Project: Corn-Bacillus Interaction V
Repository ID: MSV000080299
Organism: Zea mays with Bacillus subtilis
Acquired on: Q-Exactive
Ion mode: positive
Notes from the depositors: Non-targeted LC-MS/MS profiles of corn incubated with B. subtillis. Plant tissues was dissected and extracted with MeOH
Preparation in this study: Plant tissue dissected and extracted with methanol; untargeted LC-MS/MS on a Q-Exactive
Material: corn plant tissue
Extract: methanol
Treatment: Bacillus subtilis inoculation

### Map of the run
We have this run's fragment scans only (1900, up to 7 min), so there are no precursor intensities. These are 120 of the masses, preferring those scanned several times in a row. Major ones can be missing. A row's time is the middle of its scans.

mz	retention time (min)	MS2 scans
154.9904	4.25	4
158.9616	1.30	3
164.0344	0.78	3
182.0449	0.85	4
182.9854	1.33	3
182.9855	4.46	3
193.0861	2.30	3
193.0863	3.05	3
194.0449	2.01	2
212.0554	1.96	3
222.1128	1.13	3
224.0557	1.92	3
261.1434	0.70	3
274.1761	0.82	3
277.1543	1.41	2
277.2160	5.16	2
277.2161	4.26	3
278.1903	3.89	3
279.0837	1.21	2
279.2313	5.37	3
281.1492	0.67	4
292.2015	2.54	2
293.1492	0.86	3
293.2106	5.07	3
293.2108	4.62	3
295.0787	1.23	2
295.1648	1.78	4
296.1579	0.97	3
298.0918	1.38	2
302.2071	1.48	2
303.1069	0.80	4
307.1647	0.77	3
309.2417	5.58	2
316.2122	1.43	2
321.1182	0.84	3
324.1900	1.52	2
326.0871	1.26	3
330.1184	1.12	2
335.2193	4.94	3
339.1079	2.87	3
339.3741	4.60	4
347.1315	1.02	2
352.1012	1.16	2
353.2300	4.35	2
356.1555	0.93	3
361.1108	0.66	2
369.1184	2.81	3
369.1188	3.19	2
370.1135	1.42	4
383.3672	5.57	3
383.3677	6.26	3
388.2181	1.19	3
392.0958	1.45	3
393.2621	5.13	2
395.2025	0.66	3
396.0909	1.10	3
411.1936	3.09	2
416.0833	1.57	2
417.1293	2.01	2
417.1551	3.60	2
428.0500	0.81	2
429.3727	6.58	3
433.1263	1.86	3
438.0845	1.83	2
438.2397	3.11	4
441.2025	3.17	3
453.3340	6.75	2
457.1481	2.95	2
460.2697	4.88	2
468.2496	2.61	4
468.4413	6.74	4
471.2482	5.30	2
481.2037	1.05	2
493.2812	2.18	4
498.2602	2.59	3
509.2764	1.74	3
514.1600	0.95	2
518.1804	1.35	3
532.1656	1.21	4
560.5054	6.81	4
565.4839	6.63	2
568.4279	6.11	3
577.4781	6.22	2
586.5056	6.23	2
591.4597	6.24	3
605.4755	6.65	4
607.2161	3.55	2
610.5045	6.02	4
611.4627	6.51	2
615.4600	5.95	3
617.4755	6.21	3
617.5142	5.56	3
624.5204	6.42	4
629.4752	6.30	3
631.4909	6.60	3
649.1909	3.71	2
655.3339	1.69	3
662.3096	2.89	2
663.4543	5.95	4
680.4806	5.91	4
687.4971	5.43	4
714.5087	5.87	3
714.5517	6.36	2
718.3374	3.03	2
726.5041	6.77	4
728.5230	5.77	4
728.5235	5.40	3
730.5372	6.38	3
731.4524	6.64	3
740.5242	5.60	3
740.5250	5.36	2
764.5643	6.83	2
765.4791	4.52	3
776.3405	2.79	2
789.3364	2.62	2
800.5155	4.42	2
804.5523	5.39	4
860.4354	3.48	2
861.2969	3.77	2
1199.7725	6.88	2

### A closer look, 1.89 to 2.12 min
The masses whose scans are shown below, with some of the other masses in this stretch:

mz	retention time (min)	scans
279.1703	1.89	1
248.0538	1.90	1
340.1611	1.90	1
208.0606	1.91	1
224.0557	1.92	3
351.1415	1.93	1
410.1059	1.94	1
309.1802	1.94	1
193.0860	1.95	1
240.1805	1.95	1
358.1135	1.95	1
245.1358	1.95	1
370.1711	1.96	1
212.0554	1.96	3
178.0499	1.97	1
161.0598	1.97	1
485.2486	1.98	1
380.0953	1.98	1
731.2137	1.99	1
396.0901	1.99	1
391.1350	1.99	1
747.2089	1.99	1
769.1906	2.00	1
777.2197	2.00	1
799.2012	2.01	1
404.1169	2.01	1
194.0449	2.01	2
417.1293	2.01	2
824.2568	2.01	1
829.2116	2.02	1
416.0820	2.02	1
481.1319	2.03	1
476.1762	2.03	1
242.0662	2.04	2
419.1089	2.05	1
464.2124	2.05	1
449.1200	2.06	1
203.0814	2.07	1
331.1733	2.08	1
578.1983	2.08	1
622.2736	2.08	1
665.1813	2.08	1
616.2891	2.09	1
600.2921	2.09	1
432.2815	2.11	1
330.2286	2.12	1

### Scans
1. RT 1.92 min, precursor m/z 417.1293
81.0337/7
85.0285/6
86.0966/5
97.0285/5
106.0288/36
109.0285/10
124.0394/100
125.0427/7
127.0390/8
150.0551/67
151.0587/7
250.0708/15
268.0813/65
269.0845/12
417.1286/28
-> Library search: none. Candidate ion formulas, none certain: C20H21N2O8+ 0.63. If right, neutral C20H20N2O8, [M+H]+. Under C20H21N2O8+: fragments: 268.0813 C12H14NO6+, 250.0708 C12H12NO5+, 150.0551 C8H8NO2+, 127.0390 C6H7O3+, 124.0394 C6H6NO2+, 109.0285 C6H5O2+, 106.0288 C6H4NO+, 97.0285 C5H5O2+, 86.0966 C5H12N+, 85.0285 C4H5O2+, 81.0337 C5H5O+.

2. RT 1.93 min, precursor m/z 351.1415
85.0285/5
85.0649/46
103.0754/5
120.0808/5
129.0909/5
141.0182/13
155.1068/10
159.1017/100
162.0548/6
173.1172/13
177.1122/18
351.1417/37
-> Ion formula probably C16H24NaO7+.
Peak formulas, by exact mass: m/z 85.0285 C4H5O2+ | m/z 85.0649 C5H9O+ | m/z 103.0754 C5H11O2+ | m/z 129.0909 C7H13O2+ | m/z 141.0182 C6H5O4+ | m/z 155.1068 C9H15O2+ (loss of C7H9NaO5) | m/z 159.1017 C8H15O3+ (loss of C8H9NaO4) | m/z 173.1172 C9H17O3+ (loss of C7H7NaO4) | m/z 177.1122 C8H17O4+ (loss of C8H7NaO3) | m/z 351.1417 C16H24NaO7+ (precursor)

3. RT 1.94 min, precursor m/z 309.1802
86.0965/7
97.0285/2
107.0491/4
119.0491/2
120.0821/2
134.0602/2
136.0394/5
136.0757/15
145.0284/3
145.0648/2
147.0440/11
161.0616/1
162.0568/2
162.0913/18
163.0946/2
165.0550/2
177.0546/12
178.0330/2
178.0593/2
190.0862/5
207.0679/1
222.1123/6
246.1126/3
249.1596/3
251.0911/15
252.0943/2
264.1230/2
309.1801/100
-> Ion formula probably C16H25N2O4+. A better scan would help confirm this.
Peak formulas, by exact mass: m/z 86.0965 C5H12N+ | m/z 97.0285 C5H5O2+ | m/z 107.0491 C7H7O+ | m/z 119.0491 C8H7O+ (loss of C8H18N2O3) | m/z 134.0602 C8H8NO+ (loss of C8H17NO3) | m/z 136.0394 C7H6NO2+ (loss of C9H19NO2) | m/z 136.0757 C8H10NO+ (loss of C8H15NO3) | m/z 145.0284 C9H5O2+ | m/z 145.0648 C10H9O+ (loss of C6H16N2O3) | m/z 147.0440 C9H7O2+ (loss of C7H18N2O2) | m/z 162.0913 C10H12NO+ (loss of C6H13NO3) | m/z 165.0550 C9H9O3+ (loss of C7H16N2O) | m/z 177.0546 C10H9O3+ (loss of C6H16N2O) | m/z 190.0862 C11H12NO2+ (loss of C5H13NO2) | m/z 222.1123 C12H16NO3+ (loss of C4H9NO) | m/z 246.1126 C14H16NO3+ | m/z 249.1596 C14H21N2O2+ (loss of C2H4O2) | m/z 264.1230 C14H18NO4+ (loss of C2H7N) | m/z 309.1801 C16H25N2O4+ (precursor)

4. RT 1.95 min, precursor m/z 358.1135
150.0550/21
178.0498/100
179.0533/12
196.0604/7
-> [M+H]+ of C15H19NO9; probably HMBOA + O-Hex, COc1ccc2c(c1)OC(OC1OC(CO)C(O)C(O)C1O)C(=O)N2 or a near isomer.
Peak formulas, by exact mass: m/z 150.0550 C8H8NO2+ | m/z 178.0498 C9H8NO3+ (loss of C6H12O6) | m/z 196.0604 C9H10NO4+ (loss of C6H10O5)

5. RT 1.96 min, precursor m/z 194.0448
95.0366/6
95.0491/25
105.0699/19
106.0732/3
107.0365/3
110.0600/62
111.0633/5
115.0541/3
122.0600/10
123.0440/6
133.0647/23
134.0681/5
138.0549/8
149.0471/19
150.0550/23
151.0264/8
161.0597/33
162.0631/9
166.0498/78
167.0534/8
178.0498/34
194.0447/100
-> Composition C9H8NO4+; not identified further.
Peak formulas, by exact mass: m/z 95.0491 C6H7O+ (loss of C3HNO3) | m/z 110.0600 C6H8NO+ (loss of C3O3) | m/z 122.0600 C7H8NO+ (loss of C2O3) | m/z 123.0440 C7H7O2+ (loss of C2HNO2) | m/z 138.0549 C7H8NO2+ (loss of C2O2) | m/z 149.0471 C8H7NO2+• | m/z 150.0550 C8H8NO2+ (loss of CO2) | m/z 151.0264 C7H5NO3+• | m/z 166.0498 C8H8NO3+ (loss of CO) | m/z 194.0447 C9H8NO4+ (precursor)

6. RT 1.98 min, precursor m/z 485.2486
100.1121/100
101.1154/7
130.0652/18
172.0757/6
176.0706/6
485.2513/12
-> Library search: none. Candidate ion formulas, none certain: C23H37N2O9+ 0.29. By mass alone: 130.0652 C9H8N+, 100.1121 C6H14N+. Possible markers: 130.0652 (indole methylene).

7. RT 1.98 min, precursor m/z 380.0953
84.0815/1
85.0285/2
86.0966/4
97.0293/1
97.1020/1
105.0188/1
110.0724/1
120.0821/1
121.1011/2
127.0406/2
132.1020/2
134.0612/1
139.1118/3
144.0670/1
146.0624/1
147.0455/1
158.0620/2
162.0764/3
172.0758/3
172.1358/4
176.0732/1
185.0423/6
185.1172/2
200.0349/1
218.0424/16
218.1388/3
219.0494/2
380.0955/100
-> Comes out with scan 4, and together they fit one molecule, C15H19NO9, as [M+H]+ there and [M+Na]+ here. That would make the ion C15H19NNaO9+.
Peak formulas, by exact mass: m/z 84.0815 C5H10N+ | m/z 85.0285 C4H5O2+ | m/z 86.0966 C5H12N+ | m/z 97.0293 C5H5O2+ | m/z 97.1020 C7H13+ | m/z 105.0188 C3H5O4+ | m/z 121.1011 C9H13+ | m/z 132.1020 C6H14NO2+ | m/z 139.1118 C9H15O+ | m/z 162.0764 C6H12NO4+ | m/z 172.0758 C11H10NO+ | m/z 185.0423 C6H10NaO5+ (loss of C9H9NO4) | m/z 185.1172 C10H17O3+ (loss of C5H2NNaO6) | m/z 200.0349 C11H6NO3+ | m/z 218.0424 C9H9NNaO4+ (loss of C6H10O5) | m/z 219.0494 C8H11O7+ (loss of C7H8NNaO2) | m/z 380.0955 C15H19NNaO9+ (precursor)

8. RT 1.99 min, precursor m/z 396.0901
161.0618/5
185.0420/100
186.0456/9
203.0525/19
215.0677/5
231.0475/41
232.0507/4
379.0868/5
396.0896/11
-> [M+Na]+ of C15H19NO10; probably DIMBOA + O-Hex, COc1ccc2c(c1)OC(OC1OC(CO)C(O)C(O)C1O)C(=O)N2O or a near isomer.
Peak formulas, by exact mass: m/z 185.0420 C6H10NaO5+ | m/z 203.0525 C6H12NaO6+ (loss of C9H7NO4) | m/z 215.0677 C11H12NaO3+ (loss of C4H7NO7) | m/z 231.0475 C7H12NaO7+ (loss of C8H7NO3) | m/z 396.0896 C15H19NNaO10+ (precursor)

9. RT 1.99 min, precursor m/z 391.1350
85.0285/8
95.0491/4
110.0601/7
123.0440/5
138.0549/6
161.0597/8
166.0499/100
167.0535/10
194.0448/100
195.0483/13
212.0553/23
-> Comes out with scan 8, and the two masses fit one molecule, C15H19NO10, as [M+Na]+ there and [M+NH4]+ here. [M+NH4]+ of C15H19NO10: DIMBOA + O-Hex, COc1ccc2c(c1)OC(OC1OC(CO)C(O)C(O)C1O)C(=O)N2O, or an isomer much like it.
Peak formulas, by exact mass: m/z 85.0285 C4H5O2+ | m/z 95.0491 C6H7O+ | m/z 110.0601 C6H8NO+ | m/z 123.0440 C7H7O2+ | m/z 138.0549 C7H8NO2+ | m/z 161.0597 C10H9O2+ | m/z 166.0499 C8H8NO3+ | m/z 194.0448 C9H8NO4+ (loss of C6H15NO6) | m/z 212.0553 C9H10NO5+ (loss of C6H13NO5)

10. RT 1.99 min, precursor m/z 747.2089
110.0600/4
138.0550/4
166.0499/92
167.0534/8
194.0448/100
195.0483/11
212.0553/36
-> Ion formula probably C30H39N2O20+. Class: Organooxygen compounds.
Peak formulas, by exact mass: m/z 110.0600 C6H8NO+ | m/z 138.0550 C7H8NO2+ | m/z 166.0499 C8H8NO3+ | m/z 194.0448 C9H8NO4+ | m/z 212.0553 C9H10NO5+

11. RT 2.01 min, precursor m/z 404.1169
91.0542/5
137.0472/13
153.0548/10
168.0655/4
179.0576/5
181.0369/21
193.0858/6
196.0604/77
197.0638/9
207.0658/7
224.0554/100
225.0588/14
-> Tentatively COc1ccc2c(c1OC)OC(OC1OC(CO)C(O)C(O)C1O)C(=O)N2O or a related isomer (C16H21NO11, [M+H]+).
Peak formulas, by exact mass: m/z 91.0542 C7H7+ | m/z 137.0472 C7H7NO2+• | m/z 153.0548 C8H9O3+ | m/z 168.0655 C8H10NO3+ | m/z 181.0369 C8H7NO4+• | m/z 193.0858 C11H13O3+ | m/z 196.0604 C9H10NO4+ | m/z 207.0658 C11H11O4+ (loss of C5H11NO7) | m/z 224.0554 C10H10NO5+ (loss of C6H12O6)

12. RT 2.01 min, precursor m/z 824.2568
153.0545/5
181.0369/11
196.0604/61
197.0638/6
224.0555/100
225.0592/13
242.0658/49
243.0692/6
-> Likely formula C16H21NO11 ([2M+NH4]+, ion C32H46N3O22+). This ion alone may not settle the call.
Peak formulas, by exact mass: m/z 153.0545 C8H9O3+ | m/z 181.0369 C8H7NO4+• | m/z 196.0604 C9H10NO4+ | m/z 224.0555 C10H10NO5+ | m/z 242.0658 C10H12NO6+

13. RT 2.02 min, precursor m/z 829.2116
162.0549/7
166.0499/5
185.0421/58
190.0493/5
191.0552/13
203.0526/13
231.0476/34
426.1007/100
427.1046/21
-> Appears at about the same time as scan 11, and together they fit one molecule, C16H21NO11, as [M+H]+ there and [2M+Na]+ here. That would make the ion C32H42N2NaO22+.
Peak formulas, by exact mass: m/z 162.0549 C9H8NO2+ | m/z 166.0499 C8H8NO3+ | m/z 185.0421 C6H10NaO5+ | m/z 190.0493 C10H8NO3+ | m/z 191.0552 C7H11O6+ | m/z 203.0526 C6H12NaO6+ | m/z 231.0476 C7H12NaO7+ | m/z 426.1007 C16H21NNaO11+

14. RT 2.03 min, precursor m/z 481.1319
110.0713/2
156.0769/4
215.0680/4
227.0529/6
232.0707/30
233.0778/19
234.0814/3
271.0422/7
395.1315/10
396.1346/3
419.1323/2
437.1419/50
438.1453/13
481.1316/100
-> Likely formula C20H26O12 ([M+Na]+, ion C20H26NaO12+). Class: Organooxygen compounds.
Peak formulas, by exact mass: m/z 215.0680 C11H12NaO3+ | m/z 227.0529 C8H12NaO6+ | m/z 232.0707 C11H13NaO4+• | m/z 233.0778 C11H14NaO4+ | m/z 271.0422 C9H12NaO8+ | m/z 395.1315 C17H24NaO9+ (loss of C3H2O3) | m/z 419.1323 C19H24NaO9+ (loss of CH2O3) | m/z 437.1419 C19H26NaO10+ (loss of CO2) | m/z 481.1316 C20H26NaO12+ (precursor)
Chance of each structure for C20H26O12 [M+Na]+: COc1cc(C=CCO)cc(OC)c1OC1OC(COC(=O)CC(=O)O)C(O)C(O)C1O (in silico): 0.19 | other: 0.81

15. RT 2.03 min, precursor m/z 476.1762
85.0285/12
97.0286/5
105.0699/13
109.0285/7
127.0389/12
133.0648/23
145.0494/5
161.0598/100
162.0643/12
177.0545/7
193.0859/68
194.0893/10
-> Comes out with scan 14, and the two masses fit one molecule, C20H26O12, as [M+Na]+ there and [M+NH4]+ here. The ion is then C20H30NO12+.
Peak formulas, by exact mass: m/z 85.0285 C4H5O2+ | m/z 97.0286 C5H5O2+ | m/z 105.0699 C8H9+ | m/z 109.0285 C6H5O2+ | m/z 127.0389 C6H7O3+ | m/z 133.0648 C9H9O+ | m/z 145.0494 C6H9O4+ | m/z 161.0598 C10H9O2+ | m/z 177.0545 C10H9O3+ | m/z 193.0859 C11H13O3+
Chance of each structure for C20H26O12 [M+NH4]+: COc1cc(C=CCO)cc(OC)c1OC1OC(COC(=O)CC(=O)O)C(O)C(O)C1O (in silico): 0.20 | other: 0.80

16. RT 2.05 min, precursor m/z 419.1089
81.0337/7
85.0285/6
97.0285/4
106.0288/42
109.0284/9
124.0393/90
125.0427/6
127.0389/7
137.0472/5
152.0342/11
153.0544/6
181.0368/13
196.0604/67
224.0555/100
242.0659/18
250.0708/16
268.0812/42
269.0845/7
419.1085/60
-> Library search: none. Candidate ion formulas, none certain: C19H19N2O9+ 0.66; C20H23N2O4S2+ 0.08. If right, neutral C19H18N2O9, [M+H]+. Under C19H19N2O9+: assigned product ions: 268.0812 C12H14NO6+, 250.0708 C12H12NO5+, 242.0659 C10H12NO6+, 224.0555 C10H10NO5+, 196.0604 C9H10NO4+, 153.0544 C8H9O3+, 152.0342 C7H6NO3+, 127.0389 C6H7O3+, 124.0393 C6H6NO2+, 109.0284 C6H5O2+, 106.0288 C6H4NO+, 97.0285 C5H5O2+, 85.0285 C4H5O2+, 81.0337 C5H5O+.

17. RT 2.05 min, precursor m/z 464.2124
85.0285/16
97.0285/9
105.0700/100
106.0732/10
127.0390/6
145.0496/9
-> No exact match. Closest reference: Benzyl gentiobioside, OCC1OC(OCC2OC(OCc3ccccc3)C(O)C(O)C2O)C(O)C(O)C1O ([M+NH4]+ 450.1970), shifted by +14.0157 (+CH2). That gives C20H30O11 ([M+NH4]+). The link is tentative.
Peak formulas, by exact mass: m/z 85.0285 C4H5O2+ | m/z 97.0285 C5H5O2+ | m/z 105.0700 C8H9+ | m/z 127.0390 C6H7O3+ | m/z 145.0496 C6H9O4+

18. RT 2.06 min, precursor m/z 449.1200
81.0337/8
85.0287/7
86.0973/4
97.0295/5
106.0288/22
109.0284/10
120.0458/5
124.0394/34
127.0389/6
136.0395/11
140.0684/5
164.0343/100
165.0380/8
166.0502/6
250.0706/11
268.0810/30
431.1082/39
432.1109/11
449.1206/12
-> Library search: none. No confident formula. Losses from the precursor: H2O to 431.1082. By mass alone: 85.0287 C4H5O2+, 81.0337 C5H5O+.

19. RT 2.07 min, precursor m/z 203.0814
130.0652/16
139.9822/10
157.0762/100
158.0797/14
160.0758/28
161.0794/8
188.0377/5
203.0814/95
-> Likely formula C11H10N2O2 ([M+H]+, ion C11H11N2O2+).
Peak formulas, by exact mass: m/z 130.0652 C9H8N+ (loss of C2H3NO2) | m/z 157.0762 C10H9N2+ (loss of CH2O2) | m/z 160.0758 C10H10NO+ (loss of HNCO) | m/z 203.0814 C11H11N2O2+ (precursor)

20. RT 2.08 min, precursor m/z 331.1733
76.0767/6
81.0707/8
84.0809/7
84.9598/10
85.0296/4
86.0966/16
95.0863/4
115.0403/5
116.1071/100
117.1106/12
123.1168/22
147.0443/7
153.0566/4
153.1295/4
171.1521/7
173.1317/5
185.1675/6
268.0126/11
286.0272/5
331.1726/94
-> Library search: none. No confident formula. By mass alone: 123.1168 C9H15+, 86.0966 C5H12N+, 84.0809 C5H10N+, 81.0707 C6H9+, 76.0767 C3H10NO+. Possible markers: 86.0966 (leucine or isoleucine immonium).

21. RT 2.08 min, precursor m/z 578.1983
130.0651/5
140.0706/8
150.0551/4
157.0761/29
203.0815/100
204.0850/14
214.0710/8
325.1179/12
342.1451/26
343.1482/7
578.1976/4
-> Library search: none. No confident formula. By mass alone: 157.0761 C10H9N2+, 130.0651 C9H8N+.

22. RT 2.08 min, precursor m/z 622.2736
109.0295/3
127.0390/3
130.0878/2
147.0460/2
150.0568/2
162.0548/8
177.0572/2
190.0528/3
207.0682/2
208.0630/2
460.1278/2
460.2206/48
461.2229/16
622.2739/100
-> Likely formula C31H41N3O9 ([M+Na]+, ion C31H41N3NaO9+).
Peak formulas, by exact mass: m/z 127.0390 C6H7O3+ | m/z 162.0548 C9H8NO2+ | m/z 460.2206 C25H31N3NaO4+ (loss of C6H10O5) | m/z 622.2739 C31H41N3NaO9+ (precursor)
Chance of each structure for C31H41N3O9 [M+Na]+: O=C1CC(c2ccc(OC3OC(CO)C(O)C(O)C3O)cc2)NCCCCN(C(=O)C=Cc2ccc(O)cc2)CCCN1 (in silico): 0.09 | NCCCNCCCC(C(=O)C=Cc1ccc(O)cc1)N(C(=O)C=Cc1ccc(O)cc1)C1OC(CO)C(O)C(O)C1O: 0.09 | O=C(C=Cc1ccc(O)cc1)NCCCCNCCCNC(=O)C=Cc1ccc(OC2OC(CO)C(O)C(O)C2O)cc1 (in silico): 0.03 | O=C(C=Cc1ccc(OC2OC(CO)C(O)C(O)C2O)cc1)NCCCCNCCCNC(=O)C=Cc1ccc(O)cc1 (in silico): 0.03 | other: 0.76

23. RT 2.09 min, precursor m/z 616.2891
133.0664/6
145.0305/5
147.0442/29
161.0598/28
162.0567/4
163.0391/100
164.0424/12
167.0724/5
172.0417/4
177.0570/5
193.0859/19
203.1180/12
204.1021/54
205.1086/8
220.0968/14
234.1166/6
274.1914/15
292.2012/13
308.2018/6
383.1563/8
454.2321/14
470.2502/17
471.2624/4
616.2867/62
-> Likely formula C31H41N3O10 ([M+H]+, ion C31H42N3O10+).
Peak formulas, by exact mass: m/z 147.0442 C9H7O2+ | m/z 161.0598 C10H9O2+ | m/z 163.0391 C9H7O3+ | m/z 193.0859 C11H13O3+ | m/z 203.1180 C12H15N2O+ | m/z 204.1021 C12H14NO2+ | m/z 220.0968 C12H14NO3+ | m/z 274.1914 C16H24N3O+ | m/z 292.2012 C16H26N3O2+ | m/z 308.2018 C21H26NO+ | m/z 454.2321 C25H32N3O5+ (loss of C6H10O5) | m/z 470.2502 C22H36N3O8+ (loss of C9H6O2) | m/z 616.2867 C31H42N3O10+ (precursor)

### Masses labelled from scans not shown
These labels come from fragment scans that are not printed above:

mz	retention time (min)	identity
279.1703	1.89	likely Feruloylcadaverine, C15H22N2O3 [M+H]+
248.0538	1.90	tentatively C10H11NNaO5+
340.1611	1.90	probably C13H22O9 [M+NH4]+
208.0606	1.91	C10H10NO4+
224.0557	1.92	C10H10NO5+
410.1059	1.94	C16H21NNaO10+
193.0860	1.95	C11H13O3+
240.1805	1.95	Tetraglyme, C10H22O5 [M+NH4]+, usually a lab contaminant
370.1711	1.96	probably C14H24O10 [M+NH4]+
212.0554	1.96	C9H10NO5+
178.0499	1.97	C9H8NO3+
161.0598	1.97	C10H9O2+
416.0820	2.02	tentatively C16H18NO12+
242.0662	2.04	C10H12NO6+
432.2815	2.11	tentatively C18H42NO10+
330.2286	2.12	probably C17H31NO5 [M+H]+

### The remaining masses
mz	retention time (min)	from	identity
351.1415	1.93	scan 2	tentatively C16H24NaO7+
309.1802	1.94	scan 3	tentatively C16H25N2O4+
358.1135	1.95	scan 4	likely HMBOA + O-Hex or an isomer, C15H19NO9 [M+H]+
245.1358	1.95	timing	probably [M+Na]+ of the molecule that gives 240.1805 (Tetraglyme), usually a lab contaminant
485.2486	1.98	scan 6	unlabelled
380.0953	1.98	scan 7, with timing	probably [M+Na]+ of the molecule that gives 358.1135 (likely HMBOA + O-Hex or an isomer)
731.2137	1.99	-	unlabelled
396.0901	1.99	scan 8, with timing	probably [M+Na]+ of the molecule that gives 391.1350 (DIMBOA + O-Hex or an isomer)
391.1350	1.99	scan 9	DIMBOA + O-Hex or an isomer, C15H19NO10 [M+NH4]+
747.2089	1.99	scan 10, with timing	probably [2M+H]+ of the molecule that gives 391.1350 (DIMBOA + O-Hex or an isomer)
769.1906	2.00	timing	probably [2M+Na]+ of the molecule that gives 391.1350 (DIMBOA + O-Hex or an isomer)
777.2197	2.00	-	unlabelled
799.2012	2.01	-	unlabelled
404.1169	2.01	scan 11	tentatively COc1ccc2c(c1OC)OC(OC1OC(CO)C(O)C(O)C1O)C(=O)N2O or an isomer, C16H21NO11 [M+H]+
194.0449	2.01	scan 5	C9H8NO4+
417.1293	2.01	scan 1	unlabelled
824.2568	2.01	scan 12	probably C16H21NO11 [2M+NH4]+
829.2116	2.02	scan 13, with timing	probably [2M+Na]+ of the molecule that gives 404.1169 (C16H21NO11)
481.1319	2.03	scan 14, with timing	probably [M+Na]+ of the molecule that gives 476.1762 (C20H26O12)
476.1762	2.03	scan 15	probably C20H26O12 [M+NH4]+
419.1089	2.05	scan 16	unlabelled
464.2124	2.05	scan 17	probably C20H30O11 [M+NH4]+
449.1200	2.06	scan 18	unlabelled
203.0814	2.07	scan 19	probably C11H10N2O2 [M+H]+
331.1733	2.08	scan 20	unlabelled
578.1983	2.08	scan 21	unlabelled
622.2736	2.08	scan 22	probably C31H41N3O9 [M+Na]+
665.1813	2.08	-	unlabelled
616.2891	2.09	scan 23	probably C31H41N3O10 [M+H]+
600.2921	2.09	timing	probably [M+H]+ of the molecule that gives 622.2736 (C31H41N3O9)

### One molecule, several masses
- At 1.95 min, 2 masses probably come from one molecule, Tetraglyme (C10H22O5), usually a lab contaminant: 240.1805 [M+NH4]+ and 245.1358 [M+Na]+.
- At 1.95 min, 2 masses probably come from one molecule, likely HMBOA + O-Hex or an isomer (C15H19NO9): 358.1135 [M+H]+ and 380.0953 [M+Na]+.
- At 1.99 min, 4 masses probably come from one molecule, DIMBOA + O-Hex or an isomer (C15H19NO10): 391.1350 [M+NH4]+, 396.0901 [M+Na]+, 747.2089 [2M+H]+ and 769.1906 [2M+Na]+.
- At 2.01 min, 2 masses probably come from one molecule, tentatively COc1ccc2c(c1OC)OC(OC1OC(CO)C(O)C(O)C1O)C(=O)N2O or an isomer (C16H21NO11): 404.1169 [M+H]+ and 829.2116 [2M+Na]+.
- At 2.03 min, 2 masses probably come from one molecule, C20H26O12: 476.1762 [M+NH4]+ and 481.1319 [M+Na]+.
- At 2.08 min, 2 masses probably come from one molecule, C31H41N3O9: 622.2736 [M+Na]+ and 600.2921 [M+H]+.